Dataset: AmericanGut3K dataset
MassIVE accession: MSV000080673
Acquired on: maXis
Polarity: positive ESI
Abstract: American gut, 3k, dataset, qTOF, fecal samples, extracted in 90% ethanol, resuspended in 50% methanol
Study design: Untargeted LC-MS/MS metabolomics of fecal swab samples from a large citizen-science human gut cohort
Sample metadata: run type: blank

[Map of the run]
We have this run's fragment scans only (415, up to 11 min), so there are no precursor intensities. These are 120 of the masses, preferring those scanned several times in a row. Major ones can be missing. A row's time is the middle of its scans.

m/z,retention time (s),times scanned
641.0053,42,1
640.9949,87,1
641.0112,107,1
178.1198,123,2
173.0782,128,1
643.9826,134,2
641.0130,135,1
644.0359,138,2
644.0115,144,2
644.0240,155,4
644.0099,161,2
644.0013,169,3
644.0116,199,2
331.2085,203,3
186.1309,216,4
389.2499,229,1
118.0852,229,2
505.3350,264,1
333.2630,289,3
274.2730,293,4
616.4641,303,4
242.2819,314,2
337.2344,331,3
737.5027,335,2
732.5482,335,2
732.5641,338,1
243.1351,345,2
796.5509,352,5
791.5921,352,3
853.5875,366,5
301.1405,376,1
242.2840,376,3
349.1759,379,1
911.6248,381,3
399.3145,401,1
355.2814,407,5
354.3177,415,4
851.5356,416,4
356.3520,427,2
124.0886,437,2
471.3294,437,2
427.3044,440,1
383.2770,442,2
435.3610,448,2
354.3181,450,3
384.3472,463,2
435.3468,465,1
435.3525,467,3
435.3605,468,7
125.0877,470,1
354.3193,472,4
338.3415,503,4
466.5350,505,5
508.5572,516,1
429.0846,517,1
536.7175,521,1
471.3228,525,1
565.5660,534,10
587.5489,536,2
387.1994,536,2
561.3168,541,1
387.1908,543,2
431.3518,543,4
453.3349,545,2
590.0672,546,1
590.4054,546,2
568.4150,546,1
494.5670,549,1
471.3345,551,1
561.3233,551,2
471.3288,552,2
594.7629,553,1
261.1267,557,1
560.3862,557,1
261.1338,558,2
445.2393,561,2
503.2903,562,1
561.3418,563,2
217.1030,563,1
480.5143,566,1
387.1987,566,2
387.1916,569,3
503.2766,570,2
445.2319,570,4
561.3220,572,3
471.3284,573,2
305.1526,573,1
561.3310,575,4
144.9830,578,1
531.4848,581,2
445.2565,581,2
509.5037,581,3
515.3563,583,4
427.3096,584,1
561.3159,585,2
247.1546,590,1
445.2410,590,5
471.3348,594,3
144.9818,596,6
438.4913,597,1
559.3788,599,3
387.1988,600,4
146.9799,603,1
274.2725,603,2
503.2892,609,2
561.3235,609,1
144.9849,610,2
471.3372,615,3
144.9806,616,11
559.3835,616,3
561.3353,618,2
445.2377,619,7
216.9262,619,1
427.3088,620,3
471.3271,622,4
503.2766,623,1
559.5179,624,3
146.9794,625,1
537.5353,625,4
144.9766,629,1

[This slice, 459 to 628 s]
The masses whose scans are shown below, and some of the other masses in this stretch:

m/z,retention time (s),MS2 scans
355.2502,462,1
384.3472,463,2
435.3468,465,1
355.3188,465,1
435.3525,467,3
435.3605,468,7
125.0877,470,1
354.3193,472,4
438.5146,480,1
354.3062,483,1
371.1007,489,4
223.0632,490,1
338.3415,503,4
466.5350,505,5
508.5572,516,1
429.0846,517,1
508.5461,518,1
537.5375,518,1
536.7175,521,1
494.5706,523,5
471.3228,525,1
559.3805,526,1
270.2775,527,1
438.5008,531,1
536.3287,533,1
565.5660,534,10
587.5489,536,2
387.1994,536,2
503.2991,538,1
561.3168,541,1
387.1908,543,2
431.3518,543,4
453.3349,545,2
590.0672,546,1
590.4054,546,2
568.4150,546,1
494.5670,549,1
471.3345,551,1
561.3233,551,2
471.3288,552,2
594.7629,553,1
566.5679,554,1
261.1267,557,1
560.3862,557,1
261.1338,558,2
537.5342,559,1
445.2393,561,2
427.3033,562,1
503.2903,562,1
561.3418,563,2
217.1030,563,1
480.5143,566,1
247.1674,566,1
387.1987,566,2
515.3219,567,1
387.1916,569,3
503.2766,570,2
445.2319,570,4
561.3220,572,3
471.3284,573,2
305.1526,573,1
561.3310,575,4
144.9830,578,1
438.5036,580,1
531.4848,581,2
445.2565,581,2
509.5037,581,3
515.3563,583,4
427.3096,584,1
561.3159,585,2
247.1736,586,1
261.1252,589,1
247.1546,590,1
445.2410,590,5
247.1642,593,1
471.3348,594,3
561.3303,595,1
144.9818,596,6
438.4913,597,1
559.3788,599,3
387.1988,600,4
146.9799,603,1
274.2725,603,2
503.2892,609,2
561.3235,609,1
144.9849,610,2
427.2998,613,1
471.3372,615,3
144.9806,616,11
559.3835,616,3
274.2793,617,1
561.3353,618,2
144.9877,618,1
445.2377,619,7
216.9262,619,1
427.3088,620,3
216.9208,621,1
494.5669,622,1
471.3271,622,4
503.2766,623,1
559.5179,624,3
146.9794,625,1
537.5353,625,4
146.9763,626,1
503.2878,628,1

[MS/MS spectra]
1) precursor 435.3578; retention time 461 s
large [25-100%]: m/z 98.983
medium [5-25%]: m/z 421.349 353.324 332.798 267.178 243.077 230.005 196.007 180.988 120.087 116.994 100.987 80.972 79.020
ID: [M+H]+ of C24H51O4P; a weak lead is Tris(2-ethylhexyl)phosphate, CCCCC(CC)COP(=O)(OCC(CC)CCCC)OCC(CC)CCCC or something close to it. Estimated probability 0.63.
Candidates for C24H51O4P [M+H]+, with the chance of each:
- Tris(2-ethylhexyl)phosphate, CCCCC(CC)COP(=O)(OCC(CC)CCCC)OCC(CC)CCCC: 0.43
- not listed: 0.57
Peaks:
- 98.983: H4O4P+

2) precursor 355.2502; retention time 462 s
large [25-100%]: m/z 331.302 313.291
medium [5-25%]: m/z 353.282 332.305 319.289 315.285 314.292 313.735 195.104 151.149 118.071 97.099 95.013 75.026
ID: Low-mass fragments fit 95.013 C5H3O2+.

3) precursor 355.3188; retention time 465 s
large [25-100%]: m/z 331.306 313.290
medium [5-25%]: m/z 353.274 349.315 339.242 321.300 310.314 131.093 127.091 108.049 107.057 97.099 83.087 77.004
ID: No confident match or formula.

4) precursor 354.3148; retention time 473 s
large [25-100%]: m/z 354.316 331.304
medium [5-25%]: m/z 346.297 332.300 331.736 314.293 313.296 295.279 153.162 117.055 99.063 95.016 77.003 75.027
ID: Low-mass fragments fit 117.055 C5H9O3+.

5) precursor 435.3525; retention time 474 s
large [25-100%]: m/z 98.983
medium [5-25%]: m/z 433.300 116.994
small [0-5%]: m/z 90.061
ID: Best ion formula, uncertain: C24H48N2NaO3+. This scan alone may not settle the call. Estimated probability 0.67.
Candidates for C24H48N2O3 [M+Na]+, with the chance of each:
- 2-amino-6-(octadecanoylamino)hexanoic acid, CCCCCCCCCCCCCCCCCC(=O)NCCCCC(N)C(=O)O: 0.34
- not listed: 0.66

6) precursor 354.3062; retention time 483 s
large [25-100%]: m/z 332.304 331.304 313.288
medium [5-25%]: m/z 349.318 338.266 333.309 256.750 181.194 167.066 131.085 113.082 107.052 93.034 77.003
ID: Low-mass fragments fit 131.085 C10H11+, 93.034 C6H5O+.

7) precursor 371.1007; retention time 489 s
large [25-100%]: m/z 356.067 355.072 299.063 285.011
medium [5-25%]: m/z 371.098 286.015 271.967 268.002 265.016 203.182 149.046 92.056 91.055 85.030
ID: Likely siloxane background ion. Estimated probability 0.95.

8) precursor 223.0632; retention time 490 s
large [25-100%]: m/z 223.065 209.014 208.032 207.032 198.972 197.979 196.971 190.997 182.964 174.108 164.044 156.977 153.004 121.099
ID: Best ion formula, uncertain: C9H19S3+. This scan alone may not settle the call. Much of the strong signal is not assigned to this ion.

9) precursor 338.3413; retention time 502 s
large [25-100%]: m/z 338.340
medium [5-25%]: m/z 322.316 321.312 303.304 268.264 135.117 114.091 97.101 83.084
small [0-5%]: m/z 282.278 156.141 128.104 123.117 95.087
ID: Ion formula C22H44NO+; adduct and structure open. This scan alone may not settle the call. Estimated probability 0.98.
Peaks:
- 338.340: C22H44NO+ precursor
- 303.304: C22H39+ (loss of H2O + NH3)
- 282.278: C18H36NO+ (loss of C4H8)
- 268.264: C17H34NO+ (loss of C5H10)
- 135.117: C10H15+
- 123.117: C9H15+
- 114.091: C6H12NO+
- 97.101: C7H13+

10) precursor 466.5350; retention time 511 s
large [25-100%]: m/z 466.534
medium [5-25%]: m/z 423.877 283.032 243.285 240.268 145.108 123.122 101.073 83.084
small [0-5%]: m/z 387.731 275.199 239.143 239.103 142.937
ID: Best ion formula, uncertain: C32H68N+. This scan alone may not settle the call.

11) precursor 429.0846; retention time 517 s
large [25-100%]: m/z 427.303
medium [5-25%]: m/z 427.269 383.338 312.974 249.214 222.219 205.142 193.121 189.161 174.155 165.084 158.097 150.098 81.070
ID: Low-mass fragments fit 158.097 C11H12N+, 81.070 C6H9+.

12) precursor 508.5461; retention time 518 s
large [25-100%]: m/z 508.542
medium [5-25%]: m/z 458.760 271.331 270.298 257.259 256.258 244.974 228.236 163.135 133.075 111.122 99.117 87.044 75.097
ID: Best ion formula, uncertain: C34H70NO+. This scan alone may not settle the call.

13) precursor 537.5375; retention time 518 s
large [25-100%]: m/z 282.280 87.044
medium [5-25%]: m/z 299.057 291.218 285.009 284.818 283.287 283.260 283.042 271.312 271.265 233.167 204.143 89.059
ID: Ion C34H69N2O2+, likely [M+H]+ of C34H68N2O2; structure open. This scan alone may not settle the call. Estimated probability 0.73.
Candidates for C34H68N2O2 [M+H]+, with the chance of each:
- N-[2-(hexadecanoylamino)ethyl]hexadecanamide, CCCCCCCCCCCCCCCC(=O)NCCNC(=O)CCCCCCCCCCCCCCC: 0.22
- 2-hexyl-N-[2-(2-hexyldecanoylamino)ethyl]decanamide, CCCCCCCCC(CCCCCC)C(=O)NCCNC(=O)C(CCCCCC)CCCCCCCC: 0.04
- not listed: 0.74
Peaks:
- 282.280: C18H36NO+
- 87.044: C4H7O2+

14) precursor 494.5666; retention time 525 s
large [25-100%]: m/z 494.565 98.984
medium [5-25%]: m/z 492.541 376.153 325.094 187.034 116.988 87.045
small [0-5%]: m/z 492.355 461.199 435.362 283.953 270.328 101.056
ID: Best ion formula, uncertain: C34H72N+. This scan alone may not settle the call.

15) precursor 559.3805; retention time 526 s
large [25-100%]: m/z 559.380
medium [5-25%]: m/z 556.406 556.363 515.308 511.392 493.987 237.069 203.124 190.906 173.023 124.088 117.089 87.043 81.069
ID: Low-mass fragments fit 87.043 C4H7O2+, 81.069 C6H9+.

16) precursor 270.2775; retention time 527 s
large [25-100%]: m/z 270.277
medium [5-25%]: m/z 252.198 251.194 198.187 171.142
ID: Best ion formula, uncertain: C17H36NO+. This scan alone may not settle the call.

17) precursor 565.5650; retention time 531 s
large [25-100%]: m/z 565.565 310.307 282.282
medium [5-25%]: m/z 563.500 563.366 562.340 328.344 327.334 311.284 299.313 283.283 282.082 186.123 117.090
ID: Ion formula C36H73N2O2+; adduct and structure open. This scan alone may not settle the call. Much of the strong signal is not assigned to this ion.

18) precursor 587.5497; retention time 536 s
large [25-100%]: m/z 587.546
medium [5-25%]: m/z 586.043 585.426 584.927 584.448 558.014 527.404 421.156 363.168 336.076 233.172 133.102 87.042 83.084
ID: Best ion formula, uncertain: C36H72N2NaO2+. Another ion of the same compound would help confirm this.

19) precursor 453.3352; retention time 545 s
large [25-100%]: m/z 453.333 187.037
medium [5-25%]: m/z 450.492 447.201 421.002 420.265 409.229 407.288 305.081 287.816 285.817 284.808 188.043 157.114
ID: Ion formula C30H45O3+; adduct and structure open. This scan alone may not settle the call.

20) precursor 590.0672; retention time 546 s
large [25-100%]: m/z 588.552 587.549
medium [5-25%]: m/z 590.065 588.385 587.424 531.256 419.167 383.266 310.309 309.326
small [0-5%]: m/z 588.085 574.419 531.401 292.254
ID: Likely inorganic or metal-containing ion. This scan alone may not settle the call. Estimated probability 0.78.

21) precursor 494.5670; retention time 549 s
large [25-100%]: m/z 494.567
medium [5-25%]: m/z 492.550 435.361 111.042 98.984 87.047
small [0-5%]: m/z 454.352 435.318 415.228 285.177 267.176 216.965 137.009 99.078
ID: Best ion formula, uncertain: C34H72N+. This scan alone may not settle the call.

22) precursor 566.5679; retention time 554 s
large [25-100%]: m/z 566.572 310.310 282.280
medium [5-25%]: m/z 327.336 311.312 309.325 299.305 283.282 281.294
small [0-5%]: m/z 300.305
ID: [M+H]+ of C36H72N2O2; a weak lead is N-[2-(hexadecanoylamino)ethyl]octadecanamide, CCCCCCCCCCCCCCCCCC(=O)NCCNC(=O)CCCCCCCCCCCCCCC or something close to it. The selected precursor is its M+1 isotope peak. Estimated probability 0.66.

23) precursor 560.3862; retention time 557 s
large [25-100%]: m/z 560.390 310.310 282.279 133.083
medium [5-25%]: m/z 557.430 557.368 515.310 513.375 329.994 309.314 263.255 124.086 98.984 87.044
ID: Low-mass fragments fit 124.086 C6H10N3+, 87.044 C4H7O2+.

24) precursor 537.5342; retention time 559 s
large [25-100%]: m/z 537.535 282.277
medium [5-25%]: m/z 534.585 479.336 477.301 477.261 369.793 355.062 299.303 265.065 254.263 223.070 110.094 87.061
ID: Ion C34H69N2O2+, likely [M+H]+ of C34H68N2O2; structure open. Estimated probability 0.77.
Candidates for C34H68N2O2 [M+H]+, with the chance of each:
- N-[2-(hexadecanoylamino)ethyl]hexadecanamide, CCCCCCCCCCCCCCCC(=O)NCCNC(=O)CCCCCCCCCCCCCCC: 0.38
- 2-hexyl-N-[2-(2-hexyldecanoylamino)ethyl]decanamide, CCCCCCCCC(CCCCCC)C(=O)NCCNC(=O)C(CCCCCC)CCCCCCCC: 0.04
- not listed: 0.58
Peaks:
- 537.535: C34H69N2O2+ precursor
- 282.277: C18H36NO+

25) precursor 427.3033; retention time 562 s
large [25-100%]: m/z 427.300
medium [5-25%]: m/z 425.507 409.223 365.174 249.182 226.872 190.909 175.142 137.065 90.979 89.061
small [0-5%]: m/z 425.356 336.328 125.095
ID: Best ion formula, uncertain: C22H44NaO6+. This scan alone may not settle the call.

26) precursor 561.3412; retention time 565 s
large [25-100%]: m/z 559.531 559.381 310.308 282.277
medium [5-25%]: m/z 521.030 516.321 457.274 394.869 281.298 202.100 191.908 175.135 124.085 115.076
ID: Precursor loses CH3NO to 516.321. Low-mass fragments fit 115.076 C6H11O2+.

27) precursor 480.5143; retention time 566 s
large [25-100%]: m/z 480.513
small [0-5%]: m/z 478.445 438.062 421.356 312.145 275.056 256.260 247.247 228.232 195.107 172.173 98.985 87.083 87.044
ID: Best ion formula, uncertain: C32H66NO+. This scan alone may not settle the call.

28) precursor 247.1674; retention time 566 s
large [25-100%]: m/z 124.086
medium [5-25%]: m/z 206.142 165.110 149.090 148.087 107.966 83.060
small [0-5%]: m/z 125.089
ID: Best ion formula, uncertain: C12H19N6+. Estimated probability 0.74.
Peaks:
- 148.087: C8H10N3+ (loss of C4H9N3)
- 124.086: C6H10N3+
- 83.060: C4H7N2+

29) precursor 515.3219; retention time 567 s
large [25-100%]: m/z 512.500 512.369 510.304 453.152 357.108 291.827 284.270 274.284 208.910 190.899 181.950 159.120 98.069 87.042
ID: Best ion formula, uncertain: C27H47O9+. This scan alone may not settle the call.

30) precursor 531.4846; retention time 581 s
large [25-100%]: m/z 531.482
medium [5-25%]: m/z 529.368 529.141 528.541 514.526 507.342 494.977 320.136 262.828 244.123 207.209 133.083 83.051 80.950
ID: Best ion formula, uncertain: C32H64N2NaO2+. Another ion of the same compound would help confirm this.

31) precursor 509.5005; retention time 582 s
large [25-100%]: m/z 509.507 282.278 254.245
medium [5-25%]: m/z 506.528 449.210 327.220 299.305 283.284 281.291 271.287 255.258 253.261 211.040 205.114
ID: Unassigned.

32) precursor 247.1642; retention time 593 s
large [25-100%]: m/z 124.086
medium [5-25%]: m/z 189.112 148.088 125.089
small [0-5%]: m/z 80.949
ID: Best ion formula, uncertain: C11H23N2O4+. This scan alone may not settle the call. Much of the strong signal is not assigned to this ion.

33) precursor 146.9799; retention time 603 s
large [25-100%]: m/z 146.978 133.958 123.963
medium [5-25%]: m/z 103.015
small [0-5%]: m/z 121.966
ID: Likely inorganic or metal-containing ion. Estimated probability 0.80.

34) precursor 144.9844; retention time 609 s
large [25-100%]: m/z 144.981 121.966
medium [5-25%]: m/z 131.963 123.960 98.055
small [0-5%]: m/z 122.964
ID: Likely inorganic or metal-containing ion. This scan alone may not settle the call. Estimated probability 0.51.

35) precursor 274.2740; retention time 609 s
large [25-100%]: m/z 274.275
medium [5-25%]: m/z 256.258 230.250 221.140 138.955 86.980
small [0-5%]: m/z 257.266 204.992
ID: Best ion formula, uncertain: C16H36NO2+.

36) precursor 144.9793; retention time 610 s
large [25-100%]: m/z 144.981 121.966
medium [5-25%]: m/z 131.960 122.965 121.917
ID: Likely inorganic or metal-containing ion. Estimated probability 0.80.

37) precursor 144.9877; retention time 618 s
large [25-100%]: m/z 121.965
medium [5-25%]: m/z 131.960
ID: Likely inorganic or metal-containing ion. Estimated probability 0.80.

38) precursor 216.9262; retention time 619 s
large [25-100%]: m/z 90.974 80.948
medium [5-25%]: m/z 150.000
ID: Likely inorganic or metal-containing ion. Estimated probability 0.80.

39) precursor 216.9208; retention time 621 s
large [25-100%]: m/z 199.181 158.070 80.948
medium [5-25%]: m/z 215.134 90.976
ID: Probably not a sample metabolite as such: salt cluster ion, C2O2ClF3Na3+. This scan alone may not settle the call. Estimated probability 0.94.

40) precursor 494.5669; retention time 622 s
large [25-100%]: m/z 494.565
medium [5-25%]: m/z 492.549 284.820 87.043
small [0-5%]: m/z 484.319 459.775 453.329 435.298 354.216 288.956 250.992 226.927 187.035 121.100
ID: Best ion formula, uncertain: C34H72N+.

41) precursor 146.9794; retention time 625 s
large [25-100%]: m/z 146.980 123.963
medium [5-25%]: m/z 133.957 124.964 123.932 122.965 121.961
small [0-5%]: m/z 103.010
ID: Likely inorganic or metal-containing ion. Estimated probability 0.80.

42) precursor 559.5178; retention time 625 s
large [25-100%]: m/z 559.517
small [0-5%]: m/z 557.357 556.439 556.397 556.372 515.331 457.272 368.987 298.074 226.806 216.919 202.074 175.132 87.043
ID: Best ion formula, uncertain: C34H68N2NaO2+. Another ion of the same compound would help confirm this.

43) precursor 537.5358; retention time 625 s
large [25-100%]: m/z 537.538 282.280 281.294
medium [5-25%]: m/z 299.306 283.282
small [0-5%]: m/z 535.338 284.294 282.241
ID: [M+H]+ of C34H68N2O2; a weak lead is N-[2-(hexadecanoylamino)ethyl]hexadecanamide, CCCCCCCCCCCCCCCC(=O)NCCNC(=O)CCCCCCCCCCCCCCC or something close to it. Estimated probability 0.59. Likely class: Fatty Acyls. This scan alone may not settle the call.
Peaks:
- 537.538: C34H69N2O2+ precursor
- 299.306: C18H39N2O+
- 284.294: C18H38NO+
- 282.280: C18H36NO+
- 282.241: C17H32NO2+
- 281.294: C18H37N2+

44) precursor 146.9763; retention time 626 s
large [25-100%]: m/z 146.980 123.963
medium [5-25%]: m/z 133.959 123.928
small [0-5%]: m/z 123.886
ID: Likely inorganic or metal-containing ion. Estimated probability 0.80.

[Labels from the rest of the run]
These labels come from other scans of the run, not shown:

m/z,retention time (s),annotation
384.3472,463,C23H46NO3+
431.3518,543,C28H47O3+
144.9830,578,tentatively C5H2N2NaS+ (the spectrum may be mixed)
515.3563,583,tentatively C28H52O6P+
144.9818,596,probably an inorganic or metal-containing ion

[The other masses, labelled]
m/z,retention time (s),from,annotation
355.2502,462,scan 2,unknown
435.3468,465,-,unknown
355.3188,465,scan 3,unknown
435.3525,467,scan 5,tentatively C24H48N2NaO3+
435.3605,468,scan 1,"tentatively Tris(2-ethylhexyl)phosphate or an isomer, C24H51O4P [M+H]+, usually a lab contaminant"
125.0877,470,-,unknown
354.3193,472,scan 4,unknown
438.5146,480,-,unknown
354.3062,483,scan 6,unknown
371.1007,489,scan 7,probably a siloxane background ion
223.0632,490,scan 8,tentatively C9H19S3+ (the spectrum may be mixed)
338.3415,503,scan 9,probably C22H44NO+
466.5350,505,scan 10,tentatively C32H68N+
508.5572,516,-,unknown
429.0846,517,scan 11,unknown
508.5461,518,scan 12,tentatively C34H70NO+
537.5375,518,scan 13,probably C34H68N2O2 [M+H]+
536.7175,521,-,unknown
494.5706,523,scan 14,tentatively C34H72N+
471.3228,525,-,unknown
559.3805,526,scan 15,unknown
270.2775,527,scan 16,tentatively C17H36NO+
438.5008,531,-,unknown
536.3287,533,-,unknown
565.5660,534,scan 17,probably C36H73N2O2+ (the spectrum may be mixed)
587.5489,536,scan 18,tentatively C36H72N2NaO2+
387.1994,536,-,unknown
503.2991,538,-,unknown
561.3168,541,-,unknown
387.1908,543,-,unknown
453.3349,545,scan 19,probably C30H45O3+
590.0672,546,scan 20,probably an inorganic or metal-containing ion
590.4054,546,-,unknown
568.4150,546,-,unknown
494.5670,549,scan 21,tentatively C34H72N+
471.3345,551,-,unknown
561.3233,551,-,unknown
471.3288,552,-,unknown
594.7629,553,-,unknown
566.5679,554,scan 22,perhaps an isotope peak of C36H73N2O2+
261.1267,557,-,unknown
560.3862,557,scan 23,unknown
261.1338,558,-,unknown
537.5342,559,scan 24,probably C34H68N2O2 [M+H]+
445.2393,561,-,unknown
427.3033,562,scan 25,tentatively C22H44NaO6+
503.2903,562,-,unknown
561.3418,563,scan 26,unknown
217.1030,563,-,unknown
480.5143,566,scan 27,tentatively C32H66NO+
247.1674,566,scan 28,tentatively C12H19N6+
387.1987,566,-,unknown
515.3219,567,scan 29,tentatively C27H47O9+
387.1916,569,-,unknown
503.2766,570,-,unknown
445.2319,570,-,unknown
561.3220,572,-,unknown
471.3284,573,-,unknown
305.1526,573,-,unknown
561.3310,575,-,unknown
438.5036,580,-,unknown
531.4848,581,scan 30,tentatively C32H64N2NaO2+
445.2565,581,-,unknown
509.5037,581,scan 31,unknown
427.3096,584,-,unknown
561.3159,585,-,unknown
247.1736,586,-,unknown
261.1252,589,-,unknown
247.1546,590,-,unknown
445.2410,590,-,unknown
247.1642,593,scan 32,tentatively C11H23N2O4+ (the spectrum may be mixed)
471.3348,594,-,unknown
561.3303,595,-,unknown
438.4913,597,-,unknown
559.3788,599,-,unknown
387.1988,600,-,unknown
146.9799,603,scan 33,probably an inorganic or metal-containing ion
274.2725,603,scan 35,tentatively C16H36NO2+
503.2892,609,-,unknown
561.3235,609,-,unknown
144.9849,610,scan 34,probably an inorganic or metal-containing ion
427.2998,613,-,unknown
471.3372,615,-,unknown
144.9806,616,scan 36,probably an inorganic or metal-containing ion
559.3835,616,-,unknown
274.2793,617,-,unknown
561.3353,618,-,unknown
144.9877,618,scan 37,probably an inorganic or metal-containing ion
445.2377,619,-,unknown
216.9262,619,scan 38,probably an inorganic or metal-containing ion
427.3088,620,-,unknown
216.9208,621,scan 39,probably a salt cluster ion
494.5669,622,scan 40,tentatively C34H72N+
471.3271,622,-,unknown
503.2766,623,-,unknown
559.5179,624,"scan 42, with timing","probably [M+Na]+ of the molecule that gives 537.5353 (tentatively N-[2-(hexadecanoylamino)ethyl]hexadecanamide or an isomer), usually a lab contaminant"
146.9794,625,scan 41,probably an inorganic or metal-containing ion
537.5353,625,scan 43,"tentatively N-[2-(hexadecanoylamino)ethyl]hexadecanamide or an isomer, C34H68N2O2 [M+H]+, usually a lab contaminant"
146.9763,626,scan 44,probably an inorganic or metal-containing ion
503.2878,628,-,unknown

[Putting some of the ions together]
- At 625 s, 2 masses probably come from one molecule, tentatively N-[2-(hexadecanoylamino)ethyl]hexadecanamide or an isomer (C34H68N2O2), usually a lab contaminant: 537.5353 [M+H]+ and 559.5179 [M+Na]+.